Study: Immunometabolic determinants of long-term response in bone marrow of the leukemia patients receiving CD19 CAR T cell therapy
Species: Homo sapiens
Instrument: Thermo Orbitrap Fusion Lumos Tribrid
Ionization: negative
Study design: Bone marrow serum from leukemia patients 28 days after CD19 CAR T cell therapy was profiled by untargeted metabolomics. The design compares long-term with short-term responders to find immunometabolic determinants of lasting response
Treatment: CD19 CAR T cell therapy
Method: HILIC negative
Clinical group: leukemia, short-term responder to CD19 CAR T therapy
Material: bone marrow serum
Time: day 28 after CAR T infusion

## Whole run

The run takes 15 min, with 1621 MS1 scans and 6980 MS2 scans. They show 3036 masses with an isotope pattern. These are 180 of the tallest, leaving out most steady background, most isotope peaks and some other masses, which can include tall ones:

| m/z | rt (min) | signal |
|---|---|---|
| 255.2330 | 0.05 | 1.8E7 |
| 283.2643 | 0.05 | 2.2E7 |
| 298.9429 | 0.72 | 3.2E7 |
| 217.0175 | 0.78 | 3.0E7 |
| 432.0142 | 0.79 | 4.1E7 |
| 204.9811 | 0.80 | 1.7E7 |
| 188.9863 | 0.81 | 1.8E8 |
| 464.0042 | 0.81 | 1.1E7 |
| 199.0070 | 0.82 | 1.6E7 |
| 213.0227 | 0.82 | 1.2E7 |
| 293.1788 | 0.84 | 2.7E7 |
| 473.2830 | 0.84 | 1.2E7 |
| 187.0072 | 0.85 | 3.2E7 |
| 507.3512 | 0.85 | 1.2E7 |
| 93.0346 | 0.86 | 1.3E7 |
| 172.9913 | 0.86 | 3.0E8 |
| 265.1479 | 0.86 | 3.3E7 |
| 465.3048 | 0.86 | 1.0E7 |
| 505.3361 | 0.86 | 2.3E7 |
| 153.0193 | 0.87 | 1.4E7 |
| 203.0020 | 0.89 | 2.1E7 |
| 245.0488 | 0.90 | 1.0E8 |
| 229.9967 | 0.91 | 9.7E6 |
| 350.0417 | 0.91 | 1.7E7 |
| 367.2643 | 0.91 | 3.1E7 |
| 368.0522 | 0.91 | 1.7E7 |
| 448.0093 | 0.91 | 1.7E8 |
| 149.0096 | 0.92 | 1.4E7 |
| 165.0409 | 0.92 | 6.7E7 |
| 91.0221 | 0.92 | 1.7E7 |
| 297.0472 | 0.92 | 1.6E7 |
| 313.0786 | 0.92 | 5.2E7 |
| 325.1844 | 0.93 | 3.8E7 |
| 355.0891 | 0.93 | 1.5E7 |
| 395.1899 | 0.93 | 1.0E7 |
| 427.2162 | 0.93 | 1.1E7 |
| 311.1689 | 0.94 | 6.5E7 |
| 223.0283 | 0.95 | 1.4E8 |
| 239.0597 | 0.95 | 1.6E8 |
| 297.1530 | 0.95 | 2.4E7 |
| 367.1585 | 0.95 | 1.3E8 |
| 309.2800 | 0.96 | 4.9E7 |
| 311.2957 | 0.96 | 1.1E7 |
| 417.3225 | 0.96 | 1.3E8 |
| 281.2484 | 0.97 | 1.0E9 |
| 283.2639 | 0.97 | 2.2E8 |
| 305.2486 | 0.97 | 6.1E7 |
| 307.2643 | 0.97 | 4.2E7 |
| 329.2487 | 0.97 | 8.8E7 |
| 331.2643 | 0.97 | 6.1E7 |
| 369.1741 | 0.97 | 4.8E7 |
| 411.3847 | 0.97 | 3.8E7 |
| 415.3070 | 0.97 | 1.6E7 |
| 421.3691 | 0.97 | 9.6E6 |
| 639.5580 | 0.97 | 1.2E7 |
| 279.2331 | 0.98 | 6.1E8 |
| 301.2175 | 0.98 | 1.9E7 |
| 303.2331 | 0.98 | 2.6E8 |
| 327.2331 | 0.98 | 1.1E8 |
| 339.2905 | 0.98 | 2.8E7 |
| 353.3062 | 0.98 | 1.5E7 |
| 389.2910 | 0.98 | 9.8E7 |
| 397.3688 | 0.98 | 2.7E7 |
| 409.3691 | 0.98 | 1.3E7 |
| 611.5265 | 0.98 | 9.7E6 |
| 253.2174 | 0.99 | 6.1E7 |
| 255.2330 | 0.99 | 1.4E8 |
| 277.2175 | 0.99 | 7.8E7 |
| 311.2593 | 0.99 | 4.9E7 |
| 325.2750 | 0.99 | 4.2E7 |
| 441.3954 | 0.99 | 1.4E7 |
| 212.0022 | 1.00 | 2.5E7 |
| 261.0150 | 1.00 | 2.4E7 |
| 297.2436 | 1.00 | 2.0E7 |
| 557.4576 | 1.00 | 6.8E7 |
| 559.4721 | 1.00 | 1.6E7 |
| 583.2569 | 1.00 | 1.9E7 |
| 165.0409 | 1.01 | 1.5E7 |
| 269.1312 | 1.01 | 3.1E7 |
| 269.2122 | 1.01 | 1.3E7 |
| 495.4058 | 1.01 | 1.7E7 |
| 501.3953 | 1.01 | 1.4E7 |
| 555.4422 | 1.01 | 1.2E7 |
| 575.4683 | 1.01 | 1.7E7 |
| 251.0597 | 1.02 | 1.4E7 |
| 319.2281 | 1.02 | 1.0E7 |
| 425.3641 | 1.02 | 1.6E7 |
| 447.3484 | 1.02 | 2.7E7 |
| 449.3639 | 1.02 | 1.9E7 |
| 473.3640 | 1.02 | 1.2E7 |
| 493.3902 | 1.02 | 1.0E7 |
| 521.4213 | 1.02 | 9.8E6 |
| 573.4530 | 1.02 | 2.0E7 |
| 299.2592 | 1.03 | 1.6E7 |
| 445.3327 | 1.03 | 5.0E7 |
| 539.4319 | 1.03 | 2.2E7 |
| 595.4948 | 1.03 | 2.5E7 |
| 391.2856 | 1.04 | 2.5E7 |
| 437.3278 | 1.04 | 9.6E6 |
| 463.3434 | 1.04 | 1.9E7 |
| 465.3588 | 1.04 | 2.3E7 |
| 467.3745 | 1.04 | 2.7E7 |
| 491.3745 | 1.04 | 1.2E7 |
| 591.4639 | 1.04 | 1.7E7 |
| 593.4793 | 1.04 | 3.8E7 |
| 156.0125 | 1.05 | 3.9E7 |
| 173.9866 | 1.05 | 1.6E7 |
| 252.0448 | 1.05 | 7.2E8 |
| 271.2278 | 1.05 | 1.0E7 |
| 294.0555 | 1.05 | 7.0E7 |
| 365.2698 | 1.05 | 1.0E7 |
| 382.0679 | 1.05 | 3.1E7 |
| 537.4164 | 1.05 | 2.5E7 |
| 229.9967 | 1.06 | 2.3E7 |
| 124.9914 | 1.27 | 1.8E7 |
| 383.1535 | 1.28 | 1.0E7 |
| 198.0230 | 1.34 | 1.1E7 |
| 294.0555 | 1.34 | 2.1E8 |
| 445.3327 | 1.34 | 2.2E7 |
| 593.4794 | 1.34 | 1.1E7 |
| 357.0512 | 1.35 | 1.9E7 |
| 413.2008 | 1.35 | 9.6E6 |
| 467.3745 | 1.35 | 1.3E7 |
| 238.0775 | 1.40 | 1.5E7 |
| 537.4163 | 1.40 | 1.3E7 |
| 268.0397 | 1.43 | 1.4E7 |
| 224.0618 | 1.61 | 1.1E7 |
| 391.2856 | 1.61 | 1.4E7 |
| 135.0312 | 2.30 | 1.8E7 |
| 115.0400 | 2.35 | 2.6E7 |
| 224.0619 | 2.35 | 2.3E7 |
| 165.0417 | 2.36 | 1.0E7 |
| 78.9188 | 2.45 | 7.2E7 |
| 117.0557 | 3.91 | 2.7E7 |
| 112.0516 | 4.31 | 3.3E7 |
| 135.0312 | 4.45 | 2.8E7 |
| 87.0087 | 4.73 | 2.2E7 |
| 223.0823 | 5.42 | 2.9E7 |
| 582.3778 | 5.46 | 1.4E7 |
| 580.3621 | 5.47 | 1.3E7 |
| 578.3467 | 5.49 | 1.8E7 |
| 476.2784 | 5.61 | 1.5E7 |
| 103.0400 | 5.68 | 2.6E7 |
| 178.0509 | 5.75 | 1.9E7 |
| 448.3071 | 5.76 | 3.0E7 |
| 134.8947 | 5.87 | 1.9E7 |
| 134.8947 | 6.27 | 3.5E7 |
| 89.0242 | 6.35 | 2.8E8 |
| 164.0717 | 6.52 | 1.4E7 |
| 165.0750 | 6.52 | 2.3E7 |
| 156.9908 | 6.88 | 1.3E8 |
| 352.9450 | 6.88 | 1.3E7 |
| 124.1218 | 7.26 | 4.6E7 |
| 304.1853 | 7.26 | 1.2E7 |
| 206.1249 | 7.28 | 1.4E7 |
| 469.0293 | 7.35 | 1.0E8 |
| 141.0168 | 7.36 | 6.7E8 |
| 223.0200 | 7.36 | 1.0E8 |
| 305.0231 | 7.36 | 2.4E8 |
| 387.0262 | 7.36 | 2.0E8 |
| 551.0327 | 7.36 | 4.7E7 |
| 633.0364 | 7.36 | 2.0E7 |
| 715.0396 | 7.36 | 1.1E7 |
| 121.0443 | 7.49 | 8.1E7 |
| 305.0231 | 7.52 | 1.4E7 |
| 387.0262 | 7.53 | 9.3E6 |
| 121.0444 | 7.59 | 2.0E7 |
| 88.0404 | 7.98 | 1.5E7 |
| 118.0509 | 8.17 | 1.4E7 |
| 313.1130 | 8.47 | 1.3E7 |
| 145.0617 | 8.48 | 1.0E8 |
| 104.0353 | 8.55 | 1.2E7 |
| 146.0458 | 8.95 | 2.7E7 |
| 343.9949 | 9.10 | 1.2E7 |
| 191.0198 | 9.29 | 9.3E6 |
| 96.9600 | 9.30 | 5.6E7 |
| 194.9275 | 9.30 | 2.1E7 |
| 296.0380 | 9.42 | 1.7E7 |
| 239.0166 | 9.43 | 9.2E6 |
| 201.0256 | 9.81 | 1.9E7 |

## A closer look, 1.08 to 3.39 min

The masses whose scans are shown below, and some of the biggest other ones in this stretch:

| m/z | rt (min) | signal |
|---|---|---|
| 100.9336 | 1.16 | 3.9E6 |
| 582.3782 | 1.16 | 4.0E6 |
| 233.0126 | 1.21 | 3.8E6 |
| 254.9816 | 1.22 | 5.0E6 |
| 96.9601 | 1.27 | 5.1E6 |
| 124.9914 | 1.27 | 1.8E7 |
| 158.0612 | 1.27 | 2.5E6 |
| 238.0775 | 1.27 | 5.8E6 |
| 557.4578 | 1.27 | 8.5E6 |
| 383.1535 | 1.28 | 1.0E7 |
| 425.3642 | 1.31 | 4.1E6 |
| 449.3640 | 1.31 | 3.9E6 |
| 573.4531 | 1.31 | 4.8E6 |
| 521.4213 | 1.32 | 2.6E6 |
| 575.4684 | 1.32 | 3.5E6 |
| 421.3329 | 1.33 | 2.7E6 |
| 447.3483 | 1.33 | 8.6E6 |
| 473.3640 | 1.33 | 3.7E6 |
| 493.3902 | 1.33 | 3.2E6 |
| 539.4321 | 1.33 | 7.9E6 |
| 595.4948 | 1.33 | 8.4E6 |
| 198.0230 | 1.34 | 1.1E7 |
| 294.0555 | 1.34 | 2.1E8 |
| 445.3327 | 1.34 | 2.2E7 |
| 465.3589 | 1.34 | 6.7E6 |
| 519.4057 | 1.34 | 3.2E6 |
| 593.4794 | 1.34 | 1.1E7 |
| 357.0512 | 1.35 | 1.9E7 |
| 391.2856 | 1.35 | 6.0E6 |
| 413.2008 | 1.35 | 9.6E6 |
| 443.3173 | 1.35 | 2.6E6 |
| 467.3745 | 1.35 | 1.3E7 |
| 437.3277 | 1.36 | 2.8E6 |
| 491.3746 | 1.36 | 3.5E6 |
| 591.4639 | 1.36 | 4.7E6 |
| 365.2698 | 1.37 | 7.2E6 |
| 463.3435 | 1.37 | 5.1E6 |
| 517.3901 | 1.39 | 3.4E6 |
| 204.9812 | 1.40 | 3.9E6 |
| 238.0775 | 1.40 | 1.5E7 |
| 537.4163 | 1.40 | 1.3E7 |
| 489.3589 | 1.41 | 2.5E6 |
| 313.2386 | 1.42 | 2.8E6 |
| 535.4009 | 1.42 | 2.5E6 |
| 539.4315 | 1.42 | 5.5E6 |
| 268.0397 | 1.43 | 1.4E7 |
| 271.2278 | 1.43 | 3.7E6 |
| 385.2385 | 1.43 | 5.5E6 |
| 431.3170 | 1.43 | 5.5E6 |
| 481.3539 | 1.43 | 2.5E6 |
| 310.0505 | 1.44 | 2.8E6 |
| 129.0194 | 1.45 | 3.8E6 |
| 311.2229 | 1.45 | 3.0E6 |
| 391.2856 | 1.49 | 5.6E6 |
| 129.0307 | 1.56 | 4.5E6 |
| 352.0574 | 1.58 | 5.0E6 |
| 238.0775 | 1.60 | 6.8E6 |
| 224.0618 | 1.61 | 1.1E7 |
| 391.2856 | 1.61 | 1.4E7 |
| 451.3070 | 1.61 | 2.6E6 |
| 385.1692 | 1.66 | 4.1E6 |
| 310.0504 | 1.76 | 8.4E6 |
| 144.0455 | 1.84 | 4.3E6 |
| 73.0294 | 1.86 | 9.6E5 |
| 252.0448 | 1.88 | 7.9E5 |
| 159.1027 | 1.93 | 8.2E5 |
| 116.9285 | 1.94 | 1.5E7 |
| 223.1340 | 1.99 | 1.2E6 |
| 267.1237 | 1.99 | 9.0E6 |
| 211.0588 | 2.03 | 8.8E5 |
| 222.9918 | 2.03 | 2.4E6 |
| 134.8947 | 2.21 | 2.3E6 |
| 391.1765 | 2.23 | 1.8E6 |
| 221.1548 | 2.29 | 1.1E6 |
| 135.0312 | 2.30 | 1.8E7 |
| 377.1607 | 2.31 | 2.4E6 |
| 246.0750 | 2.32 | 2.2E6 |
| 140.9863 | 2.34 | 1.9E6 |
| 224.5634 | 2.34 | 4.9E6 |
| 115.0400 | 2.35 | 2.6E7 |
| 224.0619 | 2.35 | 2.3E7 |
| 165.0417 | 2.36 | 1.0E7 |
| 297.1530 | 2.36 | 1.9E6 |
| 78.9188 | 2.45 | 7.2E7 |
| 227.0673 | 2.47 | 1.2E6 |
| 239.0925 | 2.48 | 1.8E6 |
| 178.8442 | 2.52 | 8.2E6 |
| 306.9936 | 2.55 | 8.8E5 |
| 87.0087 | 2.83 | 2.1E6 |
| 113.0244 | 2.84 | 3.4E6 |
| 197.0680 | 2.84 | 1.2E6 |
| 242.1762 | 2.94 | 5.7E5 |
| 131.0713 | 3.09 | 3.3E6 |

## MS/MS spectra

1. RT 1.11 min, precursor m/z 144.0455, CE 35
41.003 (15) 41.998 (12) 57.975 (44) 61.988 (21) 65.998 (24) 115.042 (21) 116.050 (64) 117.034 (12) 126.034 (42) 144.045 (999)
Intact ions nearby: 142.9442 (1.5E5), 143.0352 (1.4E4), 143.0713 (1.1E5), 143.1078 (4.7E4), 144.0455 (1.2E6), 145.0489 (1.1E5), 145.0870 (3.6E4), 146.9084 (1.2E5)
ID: Composition C9H6NO-; not identified further. (p = 1.00).
Peak assignments: 144.045 precursor | 117.034 C8H5O- loss of HCN | 116.050 C8H6N- loss of CO | 115.042 C8H5N-• | 65.998 C3NO- loss of C6H6 | 41.998 CNO- loss of C8H6 | 41.003 C2HO- loss of C7H5N

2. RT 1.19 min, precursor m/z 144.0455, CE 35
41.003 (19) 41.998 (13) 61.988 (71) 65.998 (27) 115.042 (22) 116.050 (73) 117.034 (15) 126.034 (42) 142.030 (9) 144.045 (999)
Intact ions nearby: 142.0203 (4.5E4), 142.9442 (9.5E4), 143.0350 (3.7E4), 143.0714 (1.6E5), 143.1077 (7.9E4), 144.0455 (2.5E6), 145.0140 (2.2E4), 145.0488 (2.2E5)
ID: Composition C9H6NO-; not identified further. (p = 1.00).
Peak assignments: 144.045 precursor | 117.034 C8H5O- loss of HCN | 116.050 C8H6N- loss of CO | 115.042 C8H5N-• | 65.998 C3NO- loss of C6H6 | 41.998 CNO- loss of C8H6 | 41.003 C2HO- loss of C7H5N

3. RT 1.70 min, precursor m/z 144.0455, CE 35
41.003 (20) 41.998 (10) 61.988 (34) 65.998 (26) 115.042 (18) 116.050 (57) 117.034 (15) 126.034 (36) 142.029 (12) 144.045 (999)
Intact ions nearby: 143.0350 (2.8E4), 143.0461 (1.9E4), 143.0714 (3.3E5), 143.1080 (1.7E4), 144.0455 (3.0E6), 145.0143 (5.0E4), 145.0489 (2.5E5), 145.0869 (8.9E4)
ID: Composition C9H6NO-; not identified further. (p = 1.00).
Peak assignments: 144.045 precursor | 117.034 C8H5O- loss of HCN | 116.050 C8H6N- loss of CO | 115.042 C8H5N-• | 65.998 C3NO- loss of C6H6 | 41.998 CNO- loss of C8H6 | 41.003 C2HO- loss of C7H5N

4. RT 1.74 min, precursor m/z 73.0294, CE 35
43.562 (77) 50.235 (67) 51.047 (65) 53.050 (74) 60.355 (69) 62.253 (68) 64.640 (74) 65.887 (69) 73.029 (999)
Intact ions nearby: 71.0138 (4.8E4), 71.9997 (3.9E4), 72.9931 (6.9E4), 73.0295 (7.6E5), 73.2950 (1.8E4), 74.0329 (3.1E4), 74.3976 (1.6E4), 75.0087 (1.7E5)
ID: Best ion formula, uncertain: C3H5O2-.

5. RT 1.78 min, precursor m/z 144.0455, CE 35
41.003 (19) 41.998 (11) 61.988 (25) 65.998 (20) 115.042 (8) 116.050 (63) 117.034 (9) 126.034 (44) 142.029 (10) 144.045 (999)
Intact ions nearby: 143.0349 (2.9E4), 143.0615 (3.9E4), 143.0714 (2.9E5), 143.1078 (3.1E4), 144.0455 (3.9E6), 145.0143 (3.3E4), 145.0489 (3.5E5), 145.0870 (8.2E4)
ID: Composition C9H6NO-; not identified further. (p = 1.00).
Peak assignments: 144.045 precursor | 117.034 C8H5O- loss of HCN | 116.050 C8H6N- loss of CO | 115.042 C8H5N-• | 65.998 C3NO- loss of C6H6 | 41.998 CNO- loss of C8H6 | 41.003 C2HO- loss of C7H5N

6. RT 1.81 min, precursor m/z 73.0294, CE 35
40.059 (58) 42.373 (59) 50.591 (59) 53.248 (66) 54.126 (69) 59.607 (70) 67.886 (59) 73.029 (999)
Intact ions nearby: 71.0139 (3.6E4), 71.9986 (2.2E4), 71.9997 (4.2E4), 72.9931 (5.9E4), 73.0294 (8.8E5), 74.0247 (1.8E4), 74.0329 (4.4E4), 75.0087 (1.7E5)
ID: Composition C3H5O2-; not identified further. A better scan would help confirm this.

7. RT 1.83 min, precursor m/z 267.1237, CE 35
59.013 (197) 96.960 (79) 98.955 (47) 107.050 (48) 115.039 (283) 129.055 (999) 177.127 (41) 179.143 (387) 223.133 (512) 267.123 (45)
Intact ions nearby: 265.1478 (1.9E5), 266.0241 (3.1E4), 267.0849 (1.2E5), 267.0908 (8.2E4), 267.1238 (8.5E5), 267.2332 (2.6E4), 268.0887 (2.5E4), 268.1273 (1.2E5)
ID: C14H19O5-; most likely C14H20O5 as [M-H]-. No structure assigned. (p = 0.99).
Peak assignments: 267.123 precursor | 223.133 C13H19O3- loss of CO2 | 179.143 C12H19O- loss of C2O4 | 177.127 C12H17O- loss of C2H2O4 | 129.055 C6H9O3- loss of C8H10O2 | 115.039 C5H7O3- loss of C9H12O2 | 107.050 C7H7O- loss of C7H12O4 | 59.013 C2H3O2-
Structure candidates for C14H20O5 [M-H]-, most likely first: CCCCCc1oc(CCC(=O)O)c(C(=O)O)c1C (0.43) | 2-(2-carboxyethyl)-4,5-dipropylfuran-3-carboxylic acid, CCCc1oc(CCC(=O)O)c(C(=O)O)c1CCC (0.04) | not listed (0.53)

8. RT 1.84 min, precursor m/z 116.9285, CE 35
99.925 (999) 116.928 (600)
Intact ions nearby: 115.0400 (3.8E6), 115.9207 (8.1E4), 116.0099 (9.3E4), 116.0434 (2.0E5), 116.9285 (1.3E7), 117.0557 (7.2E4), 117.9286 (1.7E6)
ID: Likely inorganic or metal-containing ion. A better scan would help confirm this. (p = 0.78)

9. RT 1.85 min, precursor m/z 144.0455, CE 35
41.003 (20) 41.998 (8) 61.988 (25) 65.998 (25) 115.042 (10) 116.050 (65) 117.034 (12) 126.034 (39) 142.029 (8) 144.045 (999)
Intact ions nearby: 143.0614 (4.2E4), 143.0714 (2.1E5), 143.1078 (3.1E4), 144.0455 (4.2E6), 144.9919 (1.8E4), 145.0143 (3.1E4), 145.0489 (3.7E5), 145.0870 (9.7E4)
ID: Putatively Indole-3-carboxaldehyde (C9H7NO, [M-H]-): O=Cc1c[nH]c2ccccc12 No standard was run, so an isomer is possible. Belongs to Organoheterocyclic compounds > Indoles and derivatives.
Peak assignments: 144.045 precursor | 117.034 C8H5O- loss of HCN | 116.050 C8H6N- loss of CO | 115.042 C8H5N-• | 65.998 C3NO- loss of C6H6 | 41.003 C2HO- loss of C7H5N

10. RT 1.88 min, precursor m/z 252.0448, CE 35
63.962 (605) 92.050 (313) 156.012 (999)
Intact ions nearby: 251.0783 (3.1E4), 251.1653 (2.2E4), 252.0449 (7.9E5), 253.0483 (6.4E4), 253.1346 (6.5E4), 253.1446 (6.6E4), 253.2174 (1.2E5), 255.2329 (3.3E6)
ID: C10H10N3O3S-; most likely C10H11N3O3S as [M-H]-. No structure assigned. (p = 1.00). Likely class: Benzene and substituted derivatives.
Peak assignments: 156.012 C6H6NO2S- loss of C4H4N2O | 92.050 C6H6N- loss of C4H4N2O3S

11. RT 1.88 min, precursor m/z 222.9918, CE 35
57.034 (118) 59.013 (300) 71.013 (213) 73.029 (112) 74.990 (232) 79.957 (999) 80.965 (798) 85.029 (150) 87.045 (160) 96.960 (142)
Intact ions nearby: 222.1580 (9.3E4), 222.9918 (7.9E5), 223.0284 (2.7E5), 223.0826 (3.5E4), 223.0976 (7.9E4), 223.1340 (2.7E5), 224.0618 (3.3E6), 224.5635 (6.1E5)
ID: C6H7O7S-; most likely C6H8O7S as [M-H]-. No structure assigned. (p = 0.97).
Peak assignments: 96.960 HO4S- loss of C6H6O3 | 87.045 C4H7O2- loss of C2O5S | 85.029 C4H5O2- loss of C2H2O5S | 80.965 HO3S- loss of C6H6O4 | 74.990 C2H3OS- loss of C4H4O6 | 73.029 C3H5O2- loss of C3H2O5S | 71.013 C3H3O2- loss of C3H4O5S | 59.013 C2H3O2- loss of C4H4O5S | 57.034 C3H5O- loss of C3H2O6S

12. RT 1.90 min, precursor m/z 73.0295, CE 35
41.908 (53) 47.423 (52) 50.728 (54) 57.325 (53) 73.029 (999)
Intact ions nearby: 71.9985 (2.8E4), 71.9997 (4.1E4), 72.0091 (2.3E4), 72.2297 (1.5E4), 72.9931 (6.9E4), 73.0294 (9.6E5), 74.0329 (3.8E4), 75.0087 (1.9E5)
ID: Composition C3H5O2-; not identified further. A better scan would help confirm this.

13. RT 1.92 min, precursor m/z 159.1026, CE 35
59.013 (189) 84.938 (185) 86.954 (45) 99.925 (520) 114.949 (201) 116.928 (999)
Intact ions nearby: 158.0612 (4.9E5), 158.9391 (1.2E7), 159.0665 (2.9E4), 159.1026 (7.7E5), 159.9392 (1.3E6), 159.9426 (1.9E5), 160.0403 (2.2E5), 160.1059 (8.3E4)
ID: C8H15O3-; most likely C8H16O3 as [M-H]-. No structure assigned. Much of the strong signal is not assigned to this ion. The spectrum may be mixed.

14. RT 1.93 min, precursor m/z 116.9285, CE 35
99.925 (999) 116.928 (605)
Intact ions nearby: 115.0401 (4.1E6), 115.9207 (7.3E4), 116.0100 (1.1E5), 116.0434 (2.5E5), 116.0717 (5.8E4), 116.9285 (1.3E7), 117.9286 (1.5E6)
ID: Likely inorganic or metal-containing ion. A better scan would help confirm this. (p = 0.78)

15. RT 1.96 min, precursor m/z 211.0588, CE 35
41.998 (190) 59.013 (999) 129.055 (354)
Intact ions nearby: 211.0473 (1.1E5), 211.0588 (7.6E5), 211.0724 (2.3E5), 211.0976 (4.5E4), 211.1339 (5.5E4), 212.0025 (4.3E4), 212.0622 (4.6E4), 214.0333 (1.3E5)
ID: Best ion formula, uncertain: C8H12NaO5-. Another ion of the same compound would help confirm this. (p = 0.88).
Peak assignments: 129.055 C6H9O3- loss of C2H3NaO2 | 59.013 C2H3O2- loss of C6H9NaO3

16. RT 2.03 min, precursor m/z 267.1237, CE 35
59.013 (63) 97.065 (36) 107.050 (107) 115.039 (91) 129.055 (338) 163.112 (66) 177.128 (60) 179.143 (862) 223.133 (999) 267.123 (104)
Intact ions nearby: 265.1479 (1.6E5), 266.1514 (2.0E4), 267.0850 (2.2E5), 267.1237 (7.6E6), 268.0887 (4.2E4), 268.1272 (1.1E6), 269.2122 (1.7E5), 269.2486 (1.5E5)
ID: C14H19O5-; most likely C14H20O5 as [M-H]-. No structure assigned. (p = 0.99).
Peak assignments: 267.123 precursor | 223.133 C13H19O3- loss of CO2 | 179.143 C12H19O- loss of C2O4 | 177.128 C12H17O- loss of C2H2O4 | 163.112 C11H15O- loss of C3H4O4 | 129.055 C6H9O3- loss of C8H10O2 | 115.039 C5H7O3- loss of C9H12O2 | 107.050 C7H7O- loss of C7H12O4 | 59.013 C2H3O2-
Structure candidates for C14H20O5 [M-H]-, most likely first: CCCCCc1oc(CCC(=O)O)c(C(=O)O)c1C (0.43) | 2-(2-carboxyethyl)-4,5-dipropylfuran-3-carboxylic acid, CCCc1oc(CCC(=O)O)c(C(=O)O)c1CCC (0.04) | not listed (0.53)

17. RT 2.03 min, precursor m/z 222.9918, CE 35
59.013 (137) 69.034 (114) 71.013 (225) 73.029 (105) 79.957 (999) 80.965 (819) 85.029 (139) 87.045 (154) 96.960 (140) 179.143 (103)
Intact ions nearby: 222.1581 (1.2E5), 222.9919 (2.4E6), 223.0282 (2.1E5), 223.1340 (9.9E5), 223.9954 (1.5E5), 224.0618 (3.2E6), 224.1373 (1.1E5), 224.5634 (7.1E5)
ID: C6H7O7S-; most likely C6H8O7S as [M-H]-. No structure assigned. (p = 0.98).
Peak assignments: 96.960 HO4S- loss of C6H6O3 | 87.045 C4H7O2- loss of C2O5S | 85.029 C4H5O2- loss of C2H2O5S | 80.965 HO3S- loss of C6H6O4 | 73.029 C3H5O2- loss of C3H2O5S | 71.013 C3H3O2- loss of C3H4O5S | 69.034 C4H5O- loss of C2H2O6S | 59.013 C2H3O2- loss of C4H4O5S

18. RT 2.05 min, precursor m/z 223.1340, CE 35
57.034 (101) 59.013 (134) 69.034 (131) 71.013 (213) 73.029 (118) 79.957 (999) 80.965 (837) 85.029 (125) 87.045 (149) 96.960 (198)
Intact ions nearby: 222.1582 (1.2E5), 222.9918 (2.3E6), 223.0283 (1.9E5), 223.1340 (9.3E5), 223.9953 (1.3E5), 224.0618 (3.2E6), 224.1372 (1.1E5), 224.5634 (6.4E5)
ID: C13H19O3-; most likely C13H20O3 as [M-H]-. No structure assigned. Much of the strong signal is not assigned to this ion. The spectrum may be mixed.

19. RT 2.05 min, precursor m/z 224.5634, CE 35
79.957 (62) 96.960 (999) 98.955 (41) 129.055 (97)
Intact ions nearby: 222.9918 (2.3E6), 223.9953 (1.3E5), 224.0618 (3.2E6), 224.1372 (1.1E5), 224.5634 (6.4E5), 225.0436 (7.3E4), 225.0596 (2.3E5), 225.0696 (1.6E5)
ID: Likely inorganic or metal-containing ion. (p = 0.80) The spectrum may be mixed.

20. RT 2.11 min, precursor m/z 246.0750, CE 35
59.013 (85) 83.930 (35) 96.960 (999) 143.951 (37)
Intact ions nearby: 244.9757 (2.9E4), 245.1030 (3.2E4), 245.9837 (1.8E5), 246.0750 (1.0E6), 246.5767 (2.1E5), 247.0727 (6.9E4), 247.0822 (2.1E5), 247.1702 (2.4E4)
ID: Likely inorganic or metal-containing ion. (p = 0.80)

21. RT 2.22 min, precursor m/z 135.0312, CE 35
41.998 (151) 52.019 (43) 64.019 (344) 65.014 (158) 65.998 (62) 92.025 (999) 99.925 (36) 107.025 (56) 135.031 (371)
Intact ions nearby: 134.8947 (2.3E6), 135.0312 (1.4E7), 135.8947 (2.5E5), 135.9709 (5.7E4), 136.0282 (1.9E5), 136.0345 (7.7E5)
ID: Composition C5H3N4O-; not identified further. (p = 0.99).
Peak assignments: 135.031 precursor | 92.025 C4H2N3- loss of HNCO | 65.998 C3NO- loss of C2H3N3 | 65.014 C3HN2- loss of C2H2N2O | 64.019 C4H2N- loss of CHN3O | 52.019 C3H2N- loss of C2HN3O | 41.998 CNO- loss of C4H3N3

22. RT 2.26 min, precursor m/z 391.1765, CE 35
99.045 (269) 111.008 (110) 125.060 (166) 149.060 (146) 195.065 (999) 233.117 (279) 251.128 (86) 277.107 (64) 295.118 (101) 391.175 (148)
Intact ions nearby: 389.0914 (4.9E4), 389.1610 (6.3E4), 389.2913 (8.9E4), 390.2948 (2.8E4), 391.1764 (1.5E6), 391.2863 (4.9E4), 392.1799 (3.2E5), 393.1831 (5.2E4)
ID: C21H27O7-; most likely C21H28O7 as [M-H]-. No structure assigned. (p = 1.00).
Peak assignments: 391.175 precursor | 295.118 C15H19O6- loss of C6H8O | 277.107 C15H17O5- loss of C6H10O2 | 251.128 C14H19O4- loss of C7H8O3 | 233.117 C14H17O3- loss of C7H10O4 | 195.065 C10H11O4- loss of C11H16O3 | 149.060 C9H9O2- | 125.060 C7H9O2- | 111.008 C5H3O3- | 99.045 C5H7O2-

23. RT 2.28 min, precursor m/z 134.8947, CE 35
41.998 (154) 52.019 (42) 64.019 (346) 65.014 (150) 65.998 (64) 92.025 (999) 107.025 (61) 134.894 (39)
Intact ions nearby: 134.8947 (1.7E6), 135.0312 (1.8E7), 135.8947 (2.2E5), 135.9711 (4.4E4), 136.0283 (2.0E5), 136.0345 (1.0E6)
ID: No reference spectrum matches. No confident formula. The spectrum may be mixed.

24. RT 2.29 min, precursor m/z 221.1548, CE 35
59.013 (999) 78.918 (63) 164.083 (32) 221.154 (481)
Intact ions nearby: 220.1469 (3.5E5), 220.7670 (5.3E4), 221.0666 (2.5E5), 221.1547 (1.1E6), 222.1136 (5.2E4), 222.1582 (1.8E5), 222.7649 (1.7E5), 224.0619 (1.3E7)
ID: Composition C14H21O2-; not identified further. (p = 1.00). Likely class: Benzene and substituted derivatives.
Peak assignments: 221.154 precursor | 59.013 C2H3O2- loss of C12H18

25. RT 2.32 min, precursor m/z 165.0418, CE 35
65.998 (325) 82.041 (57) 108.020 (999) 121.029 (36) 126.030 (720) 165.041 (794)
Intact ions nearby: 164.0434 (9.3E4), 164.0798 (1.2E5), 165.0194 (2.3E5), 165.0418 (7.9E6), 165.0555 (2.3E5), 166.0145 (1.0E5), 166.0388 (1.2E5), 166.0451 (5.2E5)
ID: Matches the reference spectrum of 1-Methylxanthine. Formula C6H6N4O2, ion [M-H]-, structure Cn1c(=O)[nH]c2nc[nH]c2c1=O. Belongs to Organoheterocyclic compounds / Imidazopyrimidines.
Peak assignments: 165.041 precursor | 126.030 C4H4N3O2- loss of C2HN | 108.020 C4H2N3O- loss of C2H3NO | 82.041 C3H4N3- loss of C3HNO2 | 65.998 C3NO- loss of C3H5N3O

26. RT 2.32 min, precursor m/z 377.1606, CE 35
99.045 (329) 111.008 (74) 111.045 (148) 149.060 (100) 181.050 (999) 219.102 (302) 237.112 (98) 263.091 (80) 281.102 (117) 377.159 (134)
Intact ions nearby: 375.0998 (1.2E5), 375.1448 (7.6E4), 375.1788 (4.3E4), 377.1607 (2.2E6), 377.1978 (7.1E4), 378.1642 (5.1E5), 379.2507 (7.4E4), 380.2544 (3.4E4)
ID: C20H25O7-; most likely C20H26O7 as [M-H]-. No structure assigned. (p = 1.00).
Peak assignments: 377.159 precursor | 281.102 C14H17O6- loss of C6H8O | 263.091 C14H15O5- loss of C6H10O2 | 237.112 C13H17O4- loss of C7H8O3 | 219.102 C13H15O3- loss of C7H10O4 | 181.050 C9H9O4- loss of C11H16O3 | 149.060 C9H9O2- | 111.045 C6H7O2- | 111.008 C5H3O3- | 99.045 C5H7O2-

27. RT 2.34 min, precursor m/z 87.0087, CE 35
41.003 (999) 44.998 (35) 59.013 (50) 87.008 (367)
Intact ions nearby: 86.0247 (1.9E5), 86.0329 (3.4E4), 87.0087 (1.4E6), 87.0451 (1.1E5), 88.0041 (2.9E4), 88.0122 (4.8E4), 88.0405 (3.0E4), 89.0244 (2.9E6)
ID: Composition C3H3O3-; not identified further. (p = 1.00).
Peak assignments: 87.008 precursor | 59.013 C2H3O2- loss of CO | 41.003 C2HO- loss of CH2O2

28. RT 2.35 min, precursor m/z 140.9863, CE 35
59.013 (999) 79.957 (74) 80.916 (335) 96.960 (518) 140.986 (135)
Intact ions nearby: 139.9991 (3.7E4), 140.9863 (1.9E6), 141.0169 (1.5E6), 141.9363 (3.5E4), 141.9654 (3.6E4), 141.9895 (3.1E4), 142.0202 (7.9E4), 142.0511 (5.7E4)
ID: Composition C2H5O5S-; not identified further. (p = 0.99). Likely class: Organic sulfuric acids and derivatives.
Peak assignments: 140.986 precursor | 96.960 HO4S- loss of C2H4O | 59.013 C2H3O2- loss of H2O3S

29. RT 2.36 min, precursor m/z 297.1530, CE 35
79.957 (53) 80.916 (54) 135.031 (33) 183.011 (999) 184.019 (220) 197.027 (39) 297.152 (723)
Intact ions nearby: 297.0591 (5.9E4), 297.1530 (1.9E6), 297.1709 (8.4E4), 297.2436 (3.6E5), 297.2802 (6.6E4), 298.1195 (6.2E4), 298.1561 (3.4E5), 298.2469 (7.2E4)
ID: C16H25O3S-; most likely C16H26O3S as [M-H]-. No structure assigned. (p = 0.98). Likely class: Benzene and substituted derivatives.
Peak assignments: 297.152 precursor | 184.019 C8H8O3S-• | 183.011 C8H7O3S- loss of C8H18
Structure candidates for C16H26O3S [M-H]-, most likely first: 4-decan-3-ylbenzenesulfonic acid, CCCCCCCC(CC)c1ccc(S(=O)(=O)O)cc1 (0.12) | 4-decan-2-ylbenzenesulfonic acid, CCCCCCCCC(C)c1ccc(S(=O)(=O)O)cc1 (0.07) | 4-decylbenzenesulfonic acid, CCCCCCCCCCc1ccc(S(=O)(=O)O)cc1 (0.05) | 4-decan-5-ylbenzenesulfonic acid, CCCCCC(CCCC)c1ccc(S(=O)(=O)O)cc1 (0.04) | C10-LAS, CCCCCCC(CCC)c1ccc(S(=O)(=O)O)cc1 (0.04) | not listed (0.68)

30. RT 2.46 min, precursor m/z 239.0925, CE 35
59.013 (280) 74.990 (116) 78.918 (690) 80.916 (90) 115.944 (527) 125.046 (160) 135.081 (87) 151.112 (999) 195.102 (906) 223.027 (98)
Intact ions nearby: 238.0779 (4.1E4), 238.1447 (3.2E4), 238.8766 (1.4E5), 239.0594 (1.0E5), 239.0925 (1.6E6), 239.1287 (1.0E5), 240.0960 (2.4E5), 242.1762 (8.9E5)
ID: C12H15O5-; most likely C12H16O5 as [M-H]-. No structure assigned. (p = 0.97).
Peak assignments: 195.102 C11H15O3- loss of CO2 | 151.112 C10H15O- loss of C2O4 | 135.081 C9H11O- loss of C3H4O4 | 59.013 C2H3O2- loss of C10H12O3

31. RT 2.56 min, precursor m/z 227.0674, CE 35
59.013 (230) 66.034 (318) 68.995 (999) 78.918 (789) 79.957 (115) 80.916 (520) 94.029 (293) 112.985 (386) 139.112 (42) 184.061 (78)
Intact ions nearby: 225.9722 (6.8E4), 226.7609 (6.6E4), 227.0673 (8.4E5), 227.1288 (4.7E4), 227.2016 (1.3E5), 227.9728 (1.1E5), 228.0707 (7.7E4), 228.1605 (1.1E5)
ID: Composition C9H11N2O5-; not identified further. Much of the strong signal is not assigned to this ion.

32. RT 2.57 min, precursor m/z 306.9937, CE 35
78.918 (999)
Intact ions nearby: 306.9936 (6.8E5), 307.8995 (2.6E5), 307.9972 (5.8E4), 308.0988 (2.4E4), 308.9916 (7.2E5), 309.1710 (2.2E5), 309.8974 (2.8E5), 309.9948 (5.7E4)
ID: Best ion formula, uncertain: C9H12BrN2O5-. (p = 0.56).
Peak assignments: 78.918 Br-

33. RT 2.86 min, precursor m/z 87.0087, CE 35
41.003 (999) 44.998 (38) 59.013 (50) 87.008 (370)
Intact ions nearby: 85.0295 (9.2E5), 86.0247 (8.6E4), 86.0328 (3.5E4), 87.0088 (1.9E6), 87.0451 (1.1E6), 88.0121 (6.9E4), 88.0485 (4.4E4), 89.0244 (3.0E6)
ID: Composition C3H3O3-; not identified further. (p = 1.00).
Peak assignments: 87.008 precursor | 59.013 C2H3O2- loss of CO | 41.003 C2HO- loss of CH2O2

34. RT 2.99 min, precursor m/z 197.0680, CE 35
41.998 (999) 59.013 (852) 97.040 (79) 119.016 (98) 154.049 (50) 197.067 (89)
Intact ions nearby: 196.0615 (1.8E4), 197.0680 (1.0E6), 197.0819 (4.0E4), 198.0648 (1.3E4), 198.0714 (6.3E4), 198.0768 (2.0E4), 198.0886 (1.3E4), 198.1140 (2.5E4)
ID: C7H9N4O3-; most likely C7H10N4O3 as [M-H]-. No structure assigned. (p = 0.98).
Peak assignments: 197.067 precursor | 97.040 C4H5N2O- loss of C3H4N2O2 | 59.013 C2H3O2- loss of C5H6N4O | 41.998 CNO- loss of C6H9N3O2

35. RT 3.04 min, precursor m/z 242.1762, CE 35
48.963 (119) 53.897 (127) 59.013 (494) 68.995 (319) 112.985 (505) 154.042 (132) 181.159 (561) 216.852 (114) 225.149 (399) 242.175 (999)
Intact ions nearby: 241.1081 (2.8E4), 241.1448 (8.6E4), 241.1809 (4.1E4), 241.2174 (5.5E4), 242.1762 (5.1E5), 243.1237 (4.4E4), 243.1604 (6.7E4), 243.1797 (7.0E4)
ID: Composition C13H24NO3-; not identified further. A better scan would help confirm this.

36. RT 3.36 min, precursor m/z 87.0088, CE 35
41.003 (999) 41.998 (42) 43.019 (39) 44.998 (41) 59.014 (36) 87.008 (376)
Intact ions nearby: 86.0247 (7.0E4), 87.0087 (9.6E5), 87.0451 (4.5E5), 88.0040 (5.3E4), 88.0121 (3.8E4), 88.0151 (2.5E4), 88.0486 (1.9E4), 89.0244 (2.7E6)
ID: Composition C3H3O3-; not identified further. (p = 1.00).
Peak assignments: 44.998 CHO2- loss of C2H2O | 41.003 C2HO- loss of CH2O2

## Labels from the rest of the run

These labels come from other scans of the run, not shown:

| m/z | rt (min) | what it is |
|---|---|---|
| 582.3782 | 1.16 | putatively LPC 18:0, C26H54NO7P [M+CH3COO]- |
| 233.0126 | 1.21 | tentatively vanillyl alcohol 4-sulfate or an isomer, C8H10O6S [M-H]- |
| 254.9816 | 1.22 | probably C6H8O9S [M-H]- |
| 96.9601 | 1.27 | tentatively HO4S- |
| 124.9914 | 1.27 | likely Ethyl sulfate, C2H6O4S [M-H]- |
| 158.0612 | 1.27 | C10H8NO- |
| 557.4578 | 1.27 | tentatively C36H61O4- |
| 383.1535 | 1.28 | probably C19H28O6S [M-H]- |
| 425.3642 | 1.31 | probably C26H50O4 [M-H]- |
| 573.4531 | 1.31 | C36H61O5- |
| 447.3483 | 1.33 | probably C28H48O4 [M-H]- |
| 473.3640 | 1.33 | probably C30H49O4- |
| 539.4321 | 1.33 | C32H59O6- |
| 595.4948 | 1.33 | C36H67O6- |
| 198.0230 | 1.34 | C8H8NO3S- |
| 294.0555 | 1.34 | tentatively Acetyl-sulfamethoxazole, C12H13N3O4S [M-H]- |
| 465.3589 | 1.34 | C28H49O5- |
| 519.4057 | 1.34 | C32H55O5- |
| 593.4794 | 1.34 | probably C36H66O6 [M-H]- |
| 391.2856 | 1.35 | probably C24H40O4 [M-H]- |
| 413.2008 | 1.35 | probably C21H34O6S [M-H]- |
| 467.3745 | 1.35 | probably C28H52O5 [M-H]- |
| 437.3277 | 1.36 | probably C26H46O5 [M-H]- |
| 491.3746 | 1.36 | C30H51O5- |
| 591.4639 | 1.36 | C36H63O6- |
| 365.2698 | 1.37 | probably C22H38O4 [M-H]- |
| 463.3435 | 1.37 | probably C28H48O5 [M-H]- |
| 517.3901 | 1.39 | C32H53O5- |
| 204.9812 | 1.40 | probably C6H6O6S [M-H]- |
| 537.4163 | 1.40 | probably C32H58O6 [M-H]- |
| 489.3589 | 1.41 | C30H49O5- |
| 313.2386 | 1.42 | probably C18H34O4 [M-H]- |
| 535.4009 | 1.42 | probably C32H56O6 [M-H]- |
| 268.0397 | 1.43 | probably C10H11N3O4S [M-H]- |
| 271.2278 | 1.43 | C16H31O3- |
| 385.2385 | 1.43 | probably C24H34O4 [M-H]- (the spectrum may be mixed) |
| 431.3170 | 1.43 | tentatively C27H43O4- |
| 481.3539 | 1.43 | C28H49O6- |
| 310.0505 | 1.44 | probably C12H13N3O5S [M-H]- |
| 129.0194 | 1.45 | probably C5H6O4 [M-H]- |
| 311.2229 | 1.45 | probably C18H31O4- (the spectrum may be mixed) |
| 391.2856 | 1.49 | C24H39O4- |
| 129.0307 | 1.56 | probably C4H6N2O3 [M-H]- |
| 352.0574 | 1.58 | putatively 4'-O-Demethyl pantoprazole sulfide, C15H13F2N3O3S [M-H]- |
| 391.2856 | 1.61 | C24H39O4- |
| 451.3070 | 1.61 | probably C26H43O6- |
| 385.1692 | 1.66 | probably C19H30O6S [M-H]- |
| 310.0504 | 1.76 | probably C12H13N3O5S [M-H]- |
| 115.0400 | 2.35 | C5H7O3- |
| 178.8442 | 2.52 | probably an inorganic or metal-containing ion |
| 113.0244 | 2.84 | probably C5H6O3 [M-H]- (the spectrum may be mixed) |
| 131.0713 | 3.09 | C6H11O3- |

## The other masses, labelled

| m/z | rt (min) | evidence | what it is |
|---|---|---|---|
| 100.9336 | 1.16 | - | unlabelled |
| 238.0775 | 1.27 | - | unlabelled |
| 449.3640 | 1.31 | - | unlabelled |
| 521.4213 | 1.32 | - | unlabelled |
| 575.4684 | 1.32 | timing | probably [M-H-H2O]- of the molecule that gives 593.4794 (C36H66O6) |
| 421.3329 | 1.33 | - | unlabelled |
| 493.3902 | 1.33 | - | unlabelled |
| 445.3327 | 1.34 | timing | probably [M-H-H2O]- of the molecule that gives 463.3435 (C28H48O5) |
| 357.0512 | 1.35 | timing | probably [M+NO3]- of the molecule that gives 294.0555 (tentatively Acetyl-sulfamethoxazole) |
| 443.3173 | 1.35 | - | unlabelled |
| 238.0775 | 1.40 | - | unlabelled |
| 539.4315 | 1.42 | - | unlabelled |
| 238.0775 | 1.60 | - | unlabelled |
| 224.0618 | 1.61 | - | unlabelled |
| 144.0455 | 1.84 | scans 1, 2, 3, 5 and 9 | putatively Indole-3-carboxaldehyde, C9H7NO [M-H]- |
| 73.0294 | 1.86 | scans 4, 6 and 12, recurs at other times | tentatively C3H5O2- (perhaps background, or a peak's tail) |
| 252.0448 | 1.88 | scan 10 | probably C10H11N3O3S [M-H]- |
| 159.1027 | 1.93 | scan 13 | probably C8H16O3 [M-H]- (the spectrum may be mixed) |
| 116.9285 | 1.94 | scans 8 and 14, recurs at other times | probably an inorganic or metal-containing ion (perhaps background, or a peak's tail) |
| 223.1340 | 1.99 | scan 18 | probably C13H20O3 [M-H]- (the spectrum may be mixed) |
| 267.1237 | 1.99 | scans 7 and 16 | probably C14H20O5 [M-H]- |
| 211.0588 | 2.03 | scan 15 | tentatively C8H12NaO5- |
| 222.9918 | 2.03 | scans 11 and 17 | probably C6H8O7S [M-H]- |
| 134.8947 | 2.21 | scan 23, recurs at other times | unlabelled (perhaps background, or a peak's tail) |
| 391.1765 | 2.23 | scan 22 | probably C21H28O7 [M-H]- |
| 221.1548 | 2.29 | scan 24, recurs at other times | C14H21O2- (perhaps background, or a peak's tail) |
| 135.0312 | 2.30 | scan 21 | C5H3N4O- |
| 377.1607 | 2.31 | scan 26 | probably C20H26O7 [M-H]- |
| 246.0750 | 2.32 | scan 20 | probably an inorganic or metal-containing ion |
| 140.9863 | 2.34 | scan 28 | C2H5O5S- |
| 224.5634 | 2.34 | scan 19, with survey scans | probably an isotope peak of 224.0619 |
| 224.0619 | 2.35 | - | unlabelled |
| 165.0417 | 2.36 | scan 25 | putatively 1-Methylxanthine, C6H6N4O2 [M-H]- |
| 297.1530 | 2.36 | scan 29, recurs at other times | probably C16H26O3S [M-H]- (perhaps background, or a peak's tail) |
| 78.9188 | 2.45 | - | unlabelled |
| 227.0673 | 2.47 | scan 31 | probably C9H11N2O5- (the spectrum may be mixed) |
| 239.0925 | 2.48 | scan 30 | probably C12H16O5 [M-H]- |
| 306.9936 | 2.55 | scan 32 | tentatively C9H12BrN2O5- |
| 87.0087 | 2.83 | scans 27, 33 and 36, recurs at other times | C3H3O3- (perhaps background, or a peak's tail) |
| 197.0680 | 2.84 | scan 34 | probably C7H10N4O3 [M-H]- |
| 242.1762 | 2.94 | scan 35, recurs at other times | probably C13H24NO3- (perhaps background, or a peak's tail) |

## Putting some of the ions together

- At 1.34 min, 2 masses probably come from one molecule, tentatively Acetyl-sulfamethoxazole (C12H13N3O4S): 294.0555 [M-H]- and 357.0512 [M+NO3]-.
- At 1.34 min, 2 masses probably come from one molecule, C36H66O6: 593.4794 [M-H]- and 575.4684 [M-H-H2O]-.
- At 1.37 min, 2 masses probably come from one molecule, C28H48O5: 463.3435 [M-H]- and 445.3327 [M-H-H2O]-.